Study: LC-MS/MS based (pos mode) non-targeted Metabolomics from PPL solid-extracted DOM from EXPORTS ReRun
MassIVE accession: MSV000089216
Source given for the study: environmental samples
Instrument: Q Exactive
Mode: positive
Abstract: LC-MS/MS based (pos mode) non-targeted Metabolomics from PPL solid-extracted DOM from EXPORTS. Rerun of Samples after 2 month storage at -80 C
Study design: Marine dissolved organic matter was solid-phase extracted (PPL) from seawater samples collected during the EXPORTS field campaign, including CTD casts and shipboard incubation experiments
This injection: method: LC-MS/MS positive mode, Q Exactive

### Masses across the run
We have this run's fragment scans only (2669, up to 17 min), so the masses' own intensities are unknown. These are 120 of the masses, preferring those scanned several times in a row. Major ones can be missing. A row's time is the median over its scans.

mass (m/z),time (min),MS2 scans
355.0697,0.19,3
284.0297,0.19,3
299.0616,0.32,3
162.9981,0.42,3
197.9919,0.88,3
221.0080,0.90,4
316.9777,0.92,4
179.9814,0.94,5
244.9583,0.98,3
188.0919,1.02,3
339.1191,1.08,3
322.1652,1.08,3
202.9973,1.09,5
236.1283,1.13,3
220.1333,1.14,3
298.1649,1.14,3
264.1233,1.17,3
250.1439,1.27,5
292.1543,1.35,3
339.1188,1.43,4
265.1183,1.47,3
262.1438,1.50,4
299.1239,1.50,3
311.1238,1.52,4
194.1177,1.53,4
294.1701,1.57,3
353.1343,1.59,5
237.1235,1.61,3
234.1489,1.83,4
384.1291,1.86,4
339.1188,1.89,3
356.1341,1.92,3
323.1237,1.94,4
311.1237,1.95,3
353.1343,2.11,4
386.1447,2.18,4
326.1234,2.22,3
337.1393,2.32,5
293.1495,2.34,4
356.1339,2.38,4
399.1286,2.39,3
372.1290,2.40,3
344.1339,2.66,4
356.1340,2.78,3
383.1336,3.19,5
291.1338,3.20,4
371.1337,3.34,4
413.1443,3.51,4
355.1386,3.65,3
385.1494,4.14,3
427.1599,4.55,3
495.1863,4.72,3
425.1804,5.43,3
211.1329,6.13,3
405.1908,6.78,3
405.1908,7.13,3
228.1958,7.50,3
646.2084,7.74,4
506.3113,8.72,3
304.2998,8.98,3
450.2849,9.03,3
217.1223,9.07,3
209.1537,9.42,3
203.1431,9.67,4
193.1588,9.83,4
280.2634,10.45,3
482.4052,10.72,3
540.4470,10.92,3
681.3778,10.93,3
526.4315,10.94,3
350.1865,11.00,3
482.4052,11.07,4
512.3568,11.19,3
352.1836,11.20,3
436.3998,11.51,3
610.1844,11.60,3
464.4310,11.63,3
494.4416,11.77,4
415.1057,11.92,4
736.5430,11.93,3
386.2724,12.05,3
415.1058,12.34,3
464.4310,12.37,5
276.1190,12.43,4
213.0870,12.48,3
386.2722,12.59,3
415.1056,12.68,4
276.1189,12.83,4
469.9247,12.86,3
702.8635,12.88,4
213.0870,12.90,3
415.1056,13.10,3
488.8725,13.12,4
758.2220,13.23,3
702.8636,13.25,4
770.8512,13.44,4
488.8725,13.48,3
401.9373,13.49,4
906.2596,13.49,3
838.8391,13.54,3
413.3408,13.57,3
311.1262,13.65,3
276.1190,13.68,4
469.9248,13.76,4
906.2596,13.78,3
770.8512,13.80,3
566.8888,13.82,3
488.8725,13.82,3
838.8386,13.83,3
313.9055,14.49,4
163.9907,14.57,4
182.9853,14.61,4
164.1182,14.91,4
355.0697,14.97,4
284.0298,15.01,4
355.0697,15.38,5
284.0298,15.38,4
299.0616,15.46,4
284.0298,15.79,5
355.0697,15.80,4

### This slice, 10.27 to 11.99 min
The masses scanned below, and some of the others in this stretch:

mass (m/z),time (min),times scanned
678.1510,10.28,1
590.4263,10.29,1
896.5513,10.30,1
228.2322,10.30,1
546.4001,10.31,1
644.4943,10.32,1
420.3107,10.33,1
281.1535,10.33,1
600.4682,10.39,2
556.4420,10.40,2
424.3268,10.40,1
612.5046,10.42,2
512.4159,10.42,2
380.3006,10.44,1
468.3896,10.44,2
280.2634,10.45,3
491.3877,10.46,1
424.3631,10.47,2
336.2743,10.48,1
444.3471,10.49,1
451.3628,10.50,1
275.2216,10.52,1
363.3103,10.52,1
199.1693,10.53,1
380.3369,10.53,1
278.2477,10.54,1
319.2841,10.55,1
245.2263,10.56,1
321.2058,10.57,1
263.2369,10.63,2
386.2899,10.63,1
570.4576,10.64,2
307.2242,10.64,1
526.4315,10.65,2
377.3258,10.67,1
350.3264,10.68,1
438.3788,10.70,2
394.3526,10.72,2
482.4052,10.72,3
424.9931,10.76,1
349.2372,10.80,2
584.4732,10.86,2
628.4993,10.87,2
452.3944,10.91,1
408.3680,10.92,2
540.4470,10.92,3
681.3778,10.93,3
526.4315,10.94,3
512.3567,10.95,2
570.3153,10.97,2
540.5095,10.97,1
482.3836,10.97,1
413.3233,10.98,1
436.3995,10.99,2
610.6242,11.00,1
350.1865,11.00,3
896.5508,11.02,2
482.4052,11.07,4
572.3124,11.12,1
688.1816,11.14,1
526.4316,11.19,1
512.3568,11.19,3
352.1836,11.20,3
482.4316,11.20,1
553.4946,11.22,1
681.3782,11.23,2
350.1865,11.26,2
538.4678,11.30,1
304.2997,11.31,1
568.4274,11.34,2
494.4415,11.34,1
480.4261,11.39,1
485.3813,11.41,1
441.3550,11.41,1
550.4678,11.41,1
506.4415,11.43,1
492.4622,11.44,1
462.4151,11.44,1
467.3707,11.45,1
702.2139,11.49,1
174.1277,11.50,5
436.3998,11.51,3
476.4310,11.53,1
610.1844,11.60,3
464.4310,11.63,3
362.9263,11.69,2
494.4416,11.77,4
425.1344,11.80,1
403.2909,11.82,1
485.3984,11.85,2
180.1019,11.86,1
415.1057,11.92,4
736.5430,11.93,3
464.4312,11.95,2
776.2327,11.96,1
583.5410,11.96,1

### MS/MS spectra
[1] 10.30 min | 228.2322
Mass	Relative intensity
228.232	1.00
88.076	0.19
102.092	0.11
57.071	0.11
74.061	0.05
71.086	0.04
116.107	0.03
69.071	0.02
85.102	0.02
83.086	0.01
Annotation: [M+H]+ of C14H29NO: Tetradecanamide, CCCCCCCCCCCCCC(N)=O, or an isomer much like it. (p = 0.93). Likely class: Fatty Acyls.
Annotated peaks:
  228.232 precursor
  116.107 C6H14NO+
  102.092 C5H12NO+
  88.076 C4H10NO+
  85.102 C6H13+
  83.086 C6H11+
  74.061 C3H8NO+
  71.086 C5H11+
  69.071 C5H9+
  57.071 C4H9+

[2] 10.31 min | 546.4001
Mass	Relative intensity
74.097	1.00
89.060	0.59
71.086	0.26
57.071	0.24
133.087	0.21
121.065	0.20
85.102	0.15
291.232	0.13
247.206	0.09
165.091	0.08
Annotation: Composition C29H56NO8+; not identified further. (p = 1.00). Likely class: Phenol ethers.
Annotated peaks:
  291.232 C19H31O2+
  247.206 C17H27O+
  165.091 C10H13O2+
  121.065 C8H9O+
  85.102 C6H13+
  71.086 C5H11+
  57.071 C4H9+

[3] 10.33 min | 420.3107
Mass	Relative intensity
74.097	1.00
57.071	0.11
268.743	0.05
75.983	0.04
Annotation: Ion formula probably C25H42NO4+. (p = 0.89).
Annotated peaks:
  74.097 C4H12N+
  57.071 C4H9+

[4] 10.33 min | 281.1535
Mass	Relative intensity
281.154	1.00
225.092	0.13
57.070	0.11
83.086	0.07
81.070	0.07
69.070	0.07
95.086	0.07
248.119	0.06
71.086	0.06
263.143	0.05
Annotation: Composition C19H21O2+; not identified further. (p = 0.99).
Annotated peaks:
  281.154 precursor
  263.143 C19H19O+ (H2O lost)
  248.119 C18H16O+•
  225.092 C15H13O2+ (C4H8 lost)
  95.086 C7H11+
  83.086 C6H11+
  81.070 C6H9+
  71.086 C5H11+
  69.070 C5H9+
  57.070 C4H9+

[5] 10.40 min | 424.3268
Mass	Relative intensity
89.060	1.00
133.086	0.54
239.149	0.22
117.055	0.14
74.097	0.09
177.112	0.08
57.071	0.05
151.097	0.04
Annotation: Ion C21H46NO7+, likely [M+NH4]+ of C21H42O7; structure open. (p = 0.96). Likely class: Carboxylic acids and derivatives.
Annotated peaks:
  239.149 C10H23O6+
  177.112 C8H17O4+
  151.097 C6H15O4+
  133.086 C6H13O3+
  117.055 C5H9O3+
  89.060 C4H9O2+
  57.071 C4H9+

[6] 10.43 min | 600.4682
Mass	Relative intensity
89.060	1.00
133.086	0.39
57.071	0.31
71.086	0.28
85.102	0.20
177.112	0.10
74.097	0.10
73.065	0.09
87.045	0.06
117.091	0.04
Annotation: Composition C30H66NO10+; not identified further. (p = 1.00). Likely class: Organooxygen compounds.
Annotated peaks:
  177.112 C8H17O4+
  133.086 C6H13O3+
  117.091 C6H13O2+
  89.060 C4H9O2+
  87.045 C4H7O2+
  85.102 C6H13+
  73.065 C4H9O+
  71.086 C5H11+
  57.071 C4H9+

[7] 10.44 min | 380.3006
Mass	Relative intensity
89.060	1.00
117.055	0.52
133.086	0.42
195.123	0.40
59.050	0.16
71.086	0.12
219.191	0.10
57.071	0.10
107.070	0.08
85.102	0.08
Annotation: Ion C19H42NO6+, likely [M+NH4]+ of C19H38O6; structure open. (p = 0.85).
Annotated peaks:
  195.123 C8H19O5+
  133.086 C6H13O3+
  117.055 C5H9O3+
  107.070 C4H11O3+
  89.060 C4H9O2+
  85.102 C6H13+
  71.086 C5H11+
  59.050 C3H7O+
  57.071 C4H9+

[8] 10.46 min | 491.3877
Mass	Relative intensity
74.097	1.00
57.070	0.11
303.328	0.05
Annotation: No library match. No confident formula. By mass alone: 74.097 C4H12N+, 57.070 C4H9+.

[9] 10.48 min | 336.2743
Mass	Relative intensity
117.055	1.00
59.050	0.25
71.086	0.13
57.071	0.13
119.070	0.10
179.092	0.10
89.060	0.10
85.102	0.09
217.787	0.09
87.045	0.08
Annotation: Ion C17H38NO5+, likely [M+NH4]+ of C17H34O5; structure open. (p = 0.93).
Structure candidates for C17H34O5 [M+NH4]+, most likely first:
  methyl 2-[2-(2-decoxyethoxy)ethoxy]acetate, CCCCCCCCCCOCCOCCOCC(=O)OC (0.22)
  none of these (0.78)
Annotated peaks:
  179.092 C7H15O5+
  119.070 C5H11O3+
  117.055 C5H9O3+
  87.045 C4H7O2+
  85.102 C6H13+
  71.086 C5H11+
  59.050 C3H7O+
  57.071 C4H9+

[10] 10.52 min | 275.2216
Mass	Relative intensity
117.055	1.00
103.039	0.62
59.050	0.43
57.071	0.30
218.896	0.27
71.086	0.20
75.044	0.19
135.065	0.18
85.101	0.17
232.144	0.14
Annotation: Ion C15H31O4+, likely [M+H]+ of C15H30O4; structure open. (p = 0.91).
Annotated peaks:
  135.065 C5H11O4+
  117.055 C5H9O3+
  103.039 C4H7O3+
  85.101 C6H13+
  75.044 C3H7O2+
  71.086 C5H11+
  59.050 C3H7O+
  57.071 C4H9+

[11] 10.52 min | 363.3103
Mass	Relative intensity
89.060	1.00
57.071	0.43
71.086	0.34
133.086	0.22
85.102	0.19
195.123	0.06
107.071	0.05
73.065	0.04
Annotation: [M+H]+, C20H42O5, C(CCCCC)CCCCCCOCCOCCOCCOCCO, 3,6,9,12-Tetraoxatetracosan-1-ol [level 2] The spectrum does not place double bonds or branches.
Annotated peaks:
  195.123 C8H19O5+
  107.071 C4H11O3+
  85.102 C6H13+
  73.065 C4H9O+
  71.086 C5H11+
  57.071 C4H9+

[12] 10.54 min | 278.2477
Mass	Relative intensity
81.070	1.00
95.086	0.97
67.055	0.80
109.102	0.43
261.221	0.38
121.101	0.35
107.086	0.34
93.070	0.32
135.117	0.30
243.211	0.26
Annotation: Composition C18H32NO+; not identified further. (p = 0.98). Likely class: Fatty Acyls.
Annotated peaks:
  261.221 C18H29O+ (NH3 lost)
  243.211 C18H27+ (H2O + NH3 lost)
  135.117 C10H15+
  121.101 C9H13+
  109.102 C8H13+
  107.086 C8H11+
  95.086 C7H11+
  93.070 C7H9+
  81.070 C6H9+
  67.055 C5H7+

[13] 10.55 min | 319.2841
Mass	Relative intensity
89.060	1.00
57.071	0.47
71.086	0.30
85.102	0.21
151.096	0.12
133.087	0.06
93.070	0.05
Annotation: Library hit: Triethylene Glycol Monododecyl Ether; C18H38O4; [M+H]+; CCCCCCCCCCCCOCCOCCOCCO. Branching and double-bond position are not determined by this spectrum.
Annotated peaks:
  151.096 C6H15O4+
  85.102 C6H13+
  71.086 C5H11+
  57.071 C4H9+

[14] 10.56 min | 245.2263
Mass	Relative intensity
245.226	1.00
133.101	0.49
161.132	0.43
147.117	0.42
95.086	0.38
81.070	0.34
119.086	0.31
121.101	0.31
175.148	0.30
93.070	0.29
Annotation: Composition C18H29+; not identified further. (p = 1.00).
Annotated peaks:
  245.226 precursor
  175.148 C13H19+ (C5H10 lost)
  161.132 C12H17+ (C6H12 lost)
  147.117 C11H15+ (C7H14 lost)
  133.101 C10H13+
  121.101 C9H13+
  119.086 C9H11+
  95.086 C7H11+
  93.070 C7H9+
  81.070 C6H9+

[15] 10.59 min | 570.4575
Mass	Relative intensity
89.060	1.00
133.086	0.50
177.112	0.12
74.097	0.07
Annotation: Ion C29H64NO9+, likely [M+NH4]+ of C29H60O9; structure open. (p = 0.95). Likely class: Organooxygen compounds.
Structure candidates for C29H60O9 [M+NH4]+, most likely first:
  CCCCCCCCCCCC(C)OCCOCCOCCOCCOCCOCCOCCOCCO (0.26)
  CCCCCCCCCCCCCOCCOCCOCCOCCOCCOCCOCCOCCO (0.14)
  CCCCCCCCCCC(CC)OCCOCCOCCOCCOCCOCCOCCOCCO (in silico) (0.04)
  CCCCCCC(CCCCCC)OCCOCCOCCOCCOCCOCCOCCOCCO (in silico) (0.03)
  none of these (0.53)
Annotated peaks:
  177.112 C8H17O4+
  133.086 C6H13O3+
  89.060 C4H9O2+

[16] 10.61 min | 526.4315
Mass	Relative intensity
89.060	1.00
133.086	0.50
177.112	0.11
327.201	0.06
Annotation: Ion C27H60NO8+, likely [M+NH4]+ of C27H56O8; structure open. (p = 0.98). Likely class: Organooxygen compounds.
Structure candidates for C27H56O8 [M+NH4]+, most likely first:
  CCCCCCCCCCCCCOCCOCCOCCOCCOCCOCCOCCO (0.19)
  CCCCCCCCCCCC(C)OCCOCCOCCOCCOCCOCCOCCO (in silico) (0.10)
  none of these (0.71)

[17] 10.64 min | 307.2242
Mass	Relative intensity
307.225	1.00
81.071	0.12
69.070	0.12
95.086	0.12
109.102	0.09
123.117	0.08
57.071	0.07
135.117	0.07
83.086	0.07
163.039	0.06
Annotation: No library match. No confident formula. By mass alone: 123.117 C9H15+, 109.102 C8H13+, 95.086 C7H11+, 83.086 C6H11+, 69.070 C5H9+.

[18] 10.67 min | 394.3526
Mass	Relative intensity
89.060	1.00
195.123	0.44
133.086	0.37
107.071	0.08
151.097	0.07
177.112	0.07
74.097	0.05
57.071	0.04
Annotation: Ion C21H48NO5+, likely [M+NH4]+ of C21H44O5; structure open. (p = 0.98). Likely class: Organooxygen compounds.
Structure candidates for C21H44O5 [M+NH4]+, most likely first:
  2-[2-[2-(2-tridecoxyethoxy)ethoxy]ethoxy]ethanol, CCCCCCCCCCCCCOCCOCCOCCOCCO (0.13)
  2-[2-[2-(2-tridecan-7-yloxyethoxy)ethoxy]ethoxy]ethanol, CCCCCCC(CCCCCC)OCCOCCOCCOCCO (0.06)
  CCCCCCCCCCCC(C)OCCOCCOCCOCCO (in silico) (0.04)
  none of these (0.77)
Annotated peaks:
  195.123 C8H19O5+
  151.097 C6H15O4+
  107.071 C4H11O3+
  57.071 C4H9+

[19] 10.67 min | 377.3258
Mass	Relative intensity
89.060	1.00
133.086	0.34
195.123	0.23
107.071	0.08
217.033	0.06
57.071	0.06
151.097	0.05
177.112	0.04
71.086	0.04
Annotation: Comes out with scan 18, and the two masses fit one molecule, C21H44O5, as [M+NH4]+ there and [M+H]+ here. Tentatively 2-[2-[2-(2-tridecoxyethoxy)ethoxy]ethoxy]ethanol, CCCCCCCCCCCCCOCCOCCOCCOCCO or a related isomer (C21H44O5, [M+H]+). (p = 0.57). Likely class: Organooxygen compounds.
Annotated peaks:
  195.123 C8H19O5+
  151.097 C6H15O4+
  107.071 C4H11O3+
  71.086 C5H11+
  57.071 C4H9+

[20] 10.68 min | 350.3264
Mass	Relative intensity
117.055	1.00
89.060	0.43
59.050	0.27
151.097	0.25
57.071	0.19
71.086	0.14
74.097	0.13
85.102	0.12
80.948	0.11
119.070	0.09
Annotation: Ion C19H44NO4+, likely [M+NH4]+ of C19H40O4; structure open. (p = 0.93). Likely class: Organooxygen compounds.
Structure candidates for C19H40O4 [M+NH4]+, most likely first:
  2-[2-(2-tridecoxyethoxy)ethoxy]ethanol, CCCCCCCCCCCCCOCCOCCOCCO (0.48)
  none of these (0.52)
Annotated peaks:
  151.097 C6H15O4+
  119.070 C5H11O3+
  117.055 C5H9O3+
  85.102 C6H13+
  71.086 C5H11+
  59.050 C3H7O+
  57.071 C4H9+

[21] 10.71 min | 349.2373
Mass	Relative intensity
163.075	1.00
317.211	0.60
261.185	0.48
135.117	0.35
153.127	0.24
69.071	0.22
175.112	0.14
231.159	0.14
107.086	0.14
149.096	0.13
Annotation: Ion C21H33O4+, likely [M+H]+ of C21H32O4; structure open. (p = 0.88).
Annotated peaks:
  261.185 C17H25O2+ (C4H8O2 lost)
  231.159 C12H23O4+
  175.112 C12H15O+
  163.075 C10H11O2+
  153.127 C10H17O+
  149.096 C10H13O+
  135.117 C10H15+
  107.086 C8H11+
  69.071 C5H9+

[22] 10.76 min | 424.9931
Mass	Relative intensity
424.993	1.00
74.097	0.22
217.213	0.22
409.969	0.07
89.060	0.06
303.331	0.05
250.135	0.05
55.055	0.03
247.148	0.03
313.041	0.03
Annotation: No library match. No confident formula. By mass alone: 89.060 C4H9O2+, 74.097 C4H12N+. Possible markers: 89.060 (polyethylene glycol unit).

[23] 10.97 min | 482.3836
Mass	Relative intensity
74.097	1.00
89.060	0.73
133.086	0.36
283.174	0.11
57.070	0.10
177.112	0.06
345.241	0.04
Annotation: Ion formula probably C28H52NO5+. (p = 0.80).
Annotated peaks:
  57.070 C4H9+

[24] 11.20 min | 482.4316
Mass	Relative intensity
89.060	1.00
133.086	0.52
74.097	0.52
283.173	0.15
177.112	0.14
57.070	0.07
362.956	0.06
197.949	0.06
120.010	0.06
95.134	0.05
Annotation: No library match. No confident formula. By mass alone: 133.086 C6H13O3+, 89.060 C4H9O2+, 74.097 C4H12N+, 57.070 C4H9+. Possible markers: 133.086 (polyethylene glycol unit), 89.060 (polyethylene glycol unit).

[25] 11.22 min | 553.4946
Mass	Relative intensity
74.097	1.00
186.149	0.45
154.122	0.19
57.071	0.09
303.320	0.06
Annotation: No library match. Tentative formulas, best first: C33H65N2O4+, score 0.74. The first would be C33H64N2O4 as [M+H]+. Under C33H65N2O4+: fragment formulas: 186.149 C10H20NO2+, 74.097 C4H12N+, 57.071 C4H9+.

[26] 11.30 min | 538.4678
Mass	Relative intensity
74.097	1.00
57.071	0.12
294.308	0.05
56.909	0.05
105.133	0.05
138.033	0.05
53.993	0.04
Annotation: Ion formula probably C29H64NO7+. This scan alone may not settle the call. (p = 0.79).
Annotated peaks:
  57.071 C4H9+

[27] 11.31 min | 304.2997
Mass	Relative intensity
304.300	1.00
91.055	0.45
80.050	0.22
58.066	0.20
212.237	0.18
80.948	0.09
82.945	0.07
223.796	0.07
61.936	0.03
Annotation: Tentatively Benzododecinium, CCCCCCCCCCCC[N+](C)(C)Cc1ccccc1 or a related isomer (C21H38N, [M]+). (p = 0.68).
Annotated peaks:
  304.300 precursor
  91.055 C7H7+
  80.050 C5H6N+
  58.066 C3H8N+

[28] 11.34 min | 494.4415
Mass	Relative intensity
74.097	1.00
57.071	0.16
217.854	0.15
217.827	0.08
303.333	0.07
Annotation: Ion formula probably C27H60NO6+. Another ion of the same compound would help confirm this. (p = 0.66).
Annotated peaks:
  74.097 C4H12N+
  57.071 C4H9+

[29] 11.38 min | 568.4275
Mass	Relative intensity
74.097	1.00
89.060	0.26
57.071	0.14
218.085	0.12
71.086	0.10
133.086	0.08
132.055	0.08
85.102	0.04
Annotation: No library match. No confident formula. By mass alone: 133.086 C6H13O3+, 89.060 C4H9O2+, 74.097 C4H12N+. Possible markers: 89.060 (polyethylene glycol unit).

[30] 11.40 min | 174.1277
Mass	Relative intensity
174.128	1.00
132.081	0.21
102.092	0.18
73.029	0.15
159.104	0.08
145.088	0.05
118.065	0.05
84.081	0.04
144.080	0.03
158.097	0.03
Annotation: Tentatively 2,2,4-Trimethyl-1,2-dihydroquinoline, CC1=CC(C)(C)Nc2ccccc21 (C12H15N, [M+H]+). This scan alone may not settle the call. (p = 0.61).
Structure candidates for C12H15N [M+H]+, most likely first:
  2,2,4-Trimethyl-1,2-dihydroquinoline, CC1=CC(C)(C)Nc2ccccc21 (0.61)
  none of these (0.39)
Annotated peaks:
  174.128 precursor
  159.104 C11H13N+•
  158.097 C11H12N+ (CH4 lost)
  144.080 C10H10N+ (C2H6 lost)
  132.081 C9H10N+ (C3H6 lost)
  118.065 C8H8N+ (C4H8 lost)
  84.081 C5H10N+ (C7H6 lost)

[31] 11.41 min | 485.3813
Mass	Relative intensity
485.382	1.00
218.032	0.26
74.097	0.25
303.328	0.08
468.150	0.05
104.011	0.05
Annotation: Composition C26H54NaO6+; not identified further. Another ion of the same compound would help confirm this.

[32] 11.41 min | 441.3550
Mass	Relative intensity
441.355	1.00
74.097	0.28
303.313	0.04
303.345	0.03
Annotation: Composition C24H50NaO5+; not identified further. Another ion of the same compound would help confirm this.

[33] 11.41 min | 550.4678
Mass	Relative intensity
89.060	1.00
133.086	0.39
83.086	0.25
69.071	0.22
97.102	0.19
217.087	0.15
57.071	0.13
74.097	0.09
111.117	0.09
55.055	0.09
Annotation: Tentatively CCCCCCCCC=CCCCCCCCCOCCOCCOCCOCCOCCOCCO or a related isomer (C30H60O7, [M+NH4]+). (p = 0.63). Likely class: Organooxygen compounds.
Annotated peaks:
  111.117 C8H15+
  97.102 C7H13+
  83.086 C6H11+
  69.071 C5H9+
  57.071 C4H9+
  55.055 C4H7+

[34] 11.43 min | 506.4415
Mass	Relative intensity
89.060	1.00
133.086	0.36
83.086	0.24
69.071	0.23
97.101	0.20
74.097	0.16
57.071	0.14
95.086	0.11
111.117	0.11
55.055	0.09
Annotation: Tentatively CCCCCCCCC=CCCCCCCCCOCCOCCOCCOCCOCCO or a related isomer (C28H56O6, [M+NH4]+). (p = 0.60). Likely class: Organooxygen compounds.
Annotated peaks:
  111.117 C8H15+
  97.101 C7H13+
  95.086 C7H11+
  83.086 C6H11+
  69.071 C5H9+
  57.071 C4H9+
  55.055 C4H7+

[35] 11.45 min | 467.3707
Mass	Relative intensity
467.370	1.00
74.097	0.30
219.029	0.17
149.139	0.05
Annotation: Composition C26H52NaO5+; not identified further. Another ion of the same compound would help confirm this.

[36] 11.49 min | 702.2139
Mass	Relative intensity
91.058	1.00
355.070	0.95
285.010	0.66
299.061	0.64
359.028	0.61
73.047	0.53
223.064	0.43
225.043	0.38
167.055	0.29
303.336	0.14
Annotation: Reads as siloxane background ion. (p = 0.95)

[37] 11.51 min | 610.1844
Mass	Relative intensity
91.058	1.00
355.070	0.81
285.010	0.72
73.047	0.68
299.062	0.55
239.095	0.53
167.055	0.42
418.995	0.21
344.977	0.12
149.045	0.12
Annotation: Reads as siloxane background ion. (p = 0.95)

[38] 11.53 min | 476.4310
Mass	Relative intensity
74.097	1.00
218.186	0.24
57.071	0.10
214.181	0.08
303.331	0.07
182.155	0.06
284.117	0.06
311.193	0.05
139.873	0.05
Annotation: Ion formula probably C27H58NO5+. This scan alone may not settle the call. (p = 0.70).
Annotated peaks:
  214.181 C12H24NO2+
  182.155 C11H20NO+
  57.071 C4H9+

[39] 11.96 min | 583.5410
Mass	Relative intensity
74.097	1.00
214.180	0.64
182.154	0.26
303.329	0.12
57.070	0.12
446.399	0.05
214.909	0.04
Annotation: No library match. Tentative formulas, best first: C35H71N2O4+, score 0.66. The first would be C35H70N2O4 as [M+H]+. Under C35H71N2O4+: assigned ions: 214.180 C12H24NO2+, 182.154 C11H20NO+, 74.097 C4H12N+, 57.070 C4H9+.

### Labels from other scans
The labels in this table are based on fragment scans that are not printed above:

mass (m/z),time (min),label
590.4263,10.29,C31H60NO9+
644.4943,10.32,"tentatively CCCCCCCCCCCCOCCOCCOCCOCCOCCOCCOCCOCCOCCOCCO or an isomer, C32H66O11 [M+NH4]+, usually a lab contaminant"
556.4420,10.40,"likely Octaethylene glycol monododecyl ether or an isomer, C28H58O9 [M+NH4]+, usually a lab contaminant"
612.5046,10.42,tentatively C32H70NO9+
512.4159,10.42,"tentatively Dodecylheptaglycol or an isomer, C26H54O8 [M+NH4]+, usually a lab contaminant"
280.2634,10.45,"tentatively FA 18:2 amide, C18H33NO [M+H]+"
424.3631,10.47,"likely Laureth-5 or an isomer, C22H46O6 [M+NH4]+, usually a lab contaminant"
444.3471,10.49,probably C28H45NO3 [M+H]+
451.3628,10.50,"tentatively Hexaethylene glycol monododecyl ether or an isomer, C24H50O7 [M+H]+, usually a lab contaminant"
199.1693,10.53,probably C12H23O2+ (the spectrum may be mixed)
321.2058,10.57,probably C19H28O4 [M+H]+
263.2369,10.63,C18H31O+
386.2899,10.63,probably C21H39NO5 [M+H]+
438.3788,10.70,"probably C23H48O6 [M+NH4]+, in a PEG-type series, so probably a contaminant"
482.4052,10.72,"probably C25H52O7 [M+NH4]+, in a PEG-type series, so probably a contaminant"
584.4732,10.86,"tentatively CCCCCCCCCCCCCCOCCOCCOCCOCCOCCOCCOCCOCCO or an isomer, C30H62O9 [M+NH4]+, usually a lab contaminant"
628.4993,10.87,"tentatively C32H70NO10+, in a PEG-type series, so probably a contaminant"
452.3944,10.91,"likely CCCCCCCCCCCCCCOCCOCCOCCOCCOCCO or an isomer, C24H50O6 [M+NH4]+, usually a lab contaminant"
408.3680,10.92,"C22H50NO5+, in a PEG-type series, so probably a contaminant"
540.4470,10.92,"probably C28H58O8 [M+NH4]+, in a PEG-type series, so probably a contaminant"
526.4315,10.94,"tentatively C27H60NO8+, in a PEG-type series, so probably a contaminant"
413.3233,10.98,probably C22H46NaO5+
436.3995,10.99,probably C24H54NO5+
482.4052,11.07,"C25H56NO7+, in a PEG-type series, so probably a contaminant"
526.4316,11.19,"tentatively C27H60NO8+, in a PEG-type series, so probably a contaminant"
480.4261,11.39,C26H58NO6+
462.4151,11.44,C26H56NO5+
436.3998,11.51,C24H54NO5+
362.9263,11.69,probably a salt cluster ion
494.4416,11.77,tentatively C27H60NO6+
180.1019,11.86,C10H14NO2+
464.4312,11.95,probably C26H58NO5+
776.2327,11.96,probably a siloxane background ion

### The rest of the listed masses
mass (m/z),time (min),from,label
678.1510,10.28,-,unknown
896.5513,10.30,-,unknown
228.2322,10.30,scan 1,"Tetradecanamide or an isomer, C14H29NO [M+H]+, usually a lab contaminant"
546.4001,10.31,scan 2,C29H56NO8+
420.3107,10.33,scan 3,tentatively C25H42NO4+
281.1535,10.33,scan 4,C19H21O2+
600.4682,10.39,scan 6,"C30H66NO10+, in a PEG-type series, so probably a contaminant"
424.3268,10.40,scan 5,probably C21H42O7 [M+NH4]+
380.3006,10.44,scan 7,probably C19H38O6 [M+NH4]+
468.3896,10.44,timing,"probably [M+NH4]+ of the molecule that gives 451.3628 (tentatively Hexaethylene glycol monododecyl ether or an isomer), usually a lab contaminant"
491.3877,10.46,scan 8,unknown
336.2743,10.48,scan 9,probably C17H34O5 [M+NH4]+
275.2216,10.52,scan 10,probably C15H30O4 [M+H]+
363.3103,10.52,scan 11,"putatively 3,6,9,12-Tetraoxatetracosan-1-ol or an isomer, C20H42O5 [M+H]+, usually a lab contaminant"
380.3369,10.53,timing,"probably [M+NH4]+ of the molecule that gives 363.3103 (putatively 3,6,9,12-Tetraoxatetracosan-1-ol or an isomer), usually a lab contaminant"
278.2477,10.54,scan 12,C18H32NO+
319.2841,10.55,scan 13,"putatively Triethylene Glycol Monododecyl Ether or an isomer, C18H38O4 [M+H]+, usually a lab contaminant"
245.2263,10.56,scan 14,C18H29+
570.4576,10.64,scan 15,"probably C29H60O9 [M+NH4]+, in a PEG-type series, so probably a contaminant"
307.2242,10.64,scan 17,unknown
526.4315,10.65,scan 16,"probably C27H56O8 [M+NH4]+, in a PEG-type series, so probably a contaminant"
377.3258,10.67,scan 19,"tentatively 2-[2-[2-(2-tridecoxyethoxy)ethoxy]ethoxy]ethanol or an isomer, C21H44O5 [M+H]+, usually a lab contaminant"
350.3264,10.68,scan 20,"probably C19H40O4 [M+NH4]+, in a PEG-type series, so probably a contaminant"
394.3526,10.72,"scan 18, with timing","probably [M+NH4]+ of the molecule that gives 377.3258 (C21H44O5), usually a lab contaminant"
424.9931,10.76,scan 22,unknown
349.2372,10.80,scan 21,probably C21H32O4 [M+H]+
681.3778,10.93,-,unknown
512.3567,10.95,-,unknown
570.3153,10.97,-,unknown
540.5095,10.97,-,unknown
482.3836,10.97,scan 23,tentatively C28H52NO5+
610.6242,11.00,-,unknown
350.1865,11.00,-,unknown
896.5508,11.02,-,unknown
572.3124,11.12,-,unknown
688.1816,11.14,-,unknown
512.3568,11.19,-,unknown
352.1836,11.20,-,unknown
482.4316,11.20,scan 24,unknown
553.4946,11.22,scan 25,unknown
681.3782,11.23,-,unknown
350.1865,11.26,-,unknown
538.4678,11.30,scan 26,tentatively C29H64NO7+
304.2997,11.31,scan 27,"tentatively Benzododecinium or an isomer, C21H38N [M]+, usually a lab contaminant"
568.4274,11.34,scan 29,unknown
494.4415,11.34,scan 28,tentatively C27H60NO6+
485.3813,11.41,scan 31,probably C26H54NaO6+
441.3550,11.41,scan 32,probably C24H50NaO5+
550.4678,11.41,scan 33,"tentatively CCCCCCCCC=CCCCCCCCCOCCOCCOCCOCCOCCOCCO or an isomer, C30H60O7 [M+NH4]+, usually a lab contaminant"
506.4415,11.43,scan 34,"tentatively CCCCCCCCC=CCCCCCCCCOCCOCCOCCOCCOCCO or an isomer, C28H56O6 [M+NH4]+, usually a lab contaminant"
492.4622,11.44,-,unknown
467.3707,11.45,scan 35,probably C26H52NaO5+
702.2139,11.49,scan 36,probably a siloxane background ion
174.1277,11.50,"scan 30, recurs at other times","tentatively 2,2,4-Trimethyl-1,2-dihydroquinoline, C12H15N [M+H]+, usually a lab contaminant (perhaps background, or a peak's tail)"
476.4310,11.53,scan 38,tentatively C27H58NO5+
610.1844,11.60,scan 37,probably a siloxane background ion
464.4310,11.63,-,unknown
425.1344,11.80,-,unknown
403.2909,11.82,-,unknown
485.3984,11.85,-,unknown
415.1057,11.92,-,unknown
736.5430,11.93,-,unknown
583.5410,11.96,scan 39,unknown

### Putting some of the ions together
- At 10.50 min, 2 masses probably come from one molecule, tentatively Hexaethylene glycol monododecyl ether or an isomer (C24H50O7), usually a lab contaminant: 451.3628 [M+H]+ and 468.3896 [M+NH4]+.
- At 10.52 min, 2 masses probably come from one molecule, putatively 3,6,9,12-Tetraoxatetracosan-1-ol or an isomer (C20H42O5), usually a lab contaminant: 363.3103 [M+H]+ and 380.3369 [M+NH4]+.
- At 10.67 min, 2 masses probably come from one molecule, tentatively 2-[2-[2-(2-tridecoxyethoxy)ethoxy]ethoxy]ethanol or an isomer (C21H44O5), usually a lab contaminant: 377.3258 [M+H]+ and 394.3526 [M+NH4]+.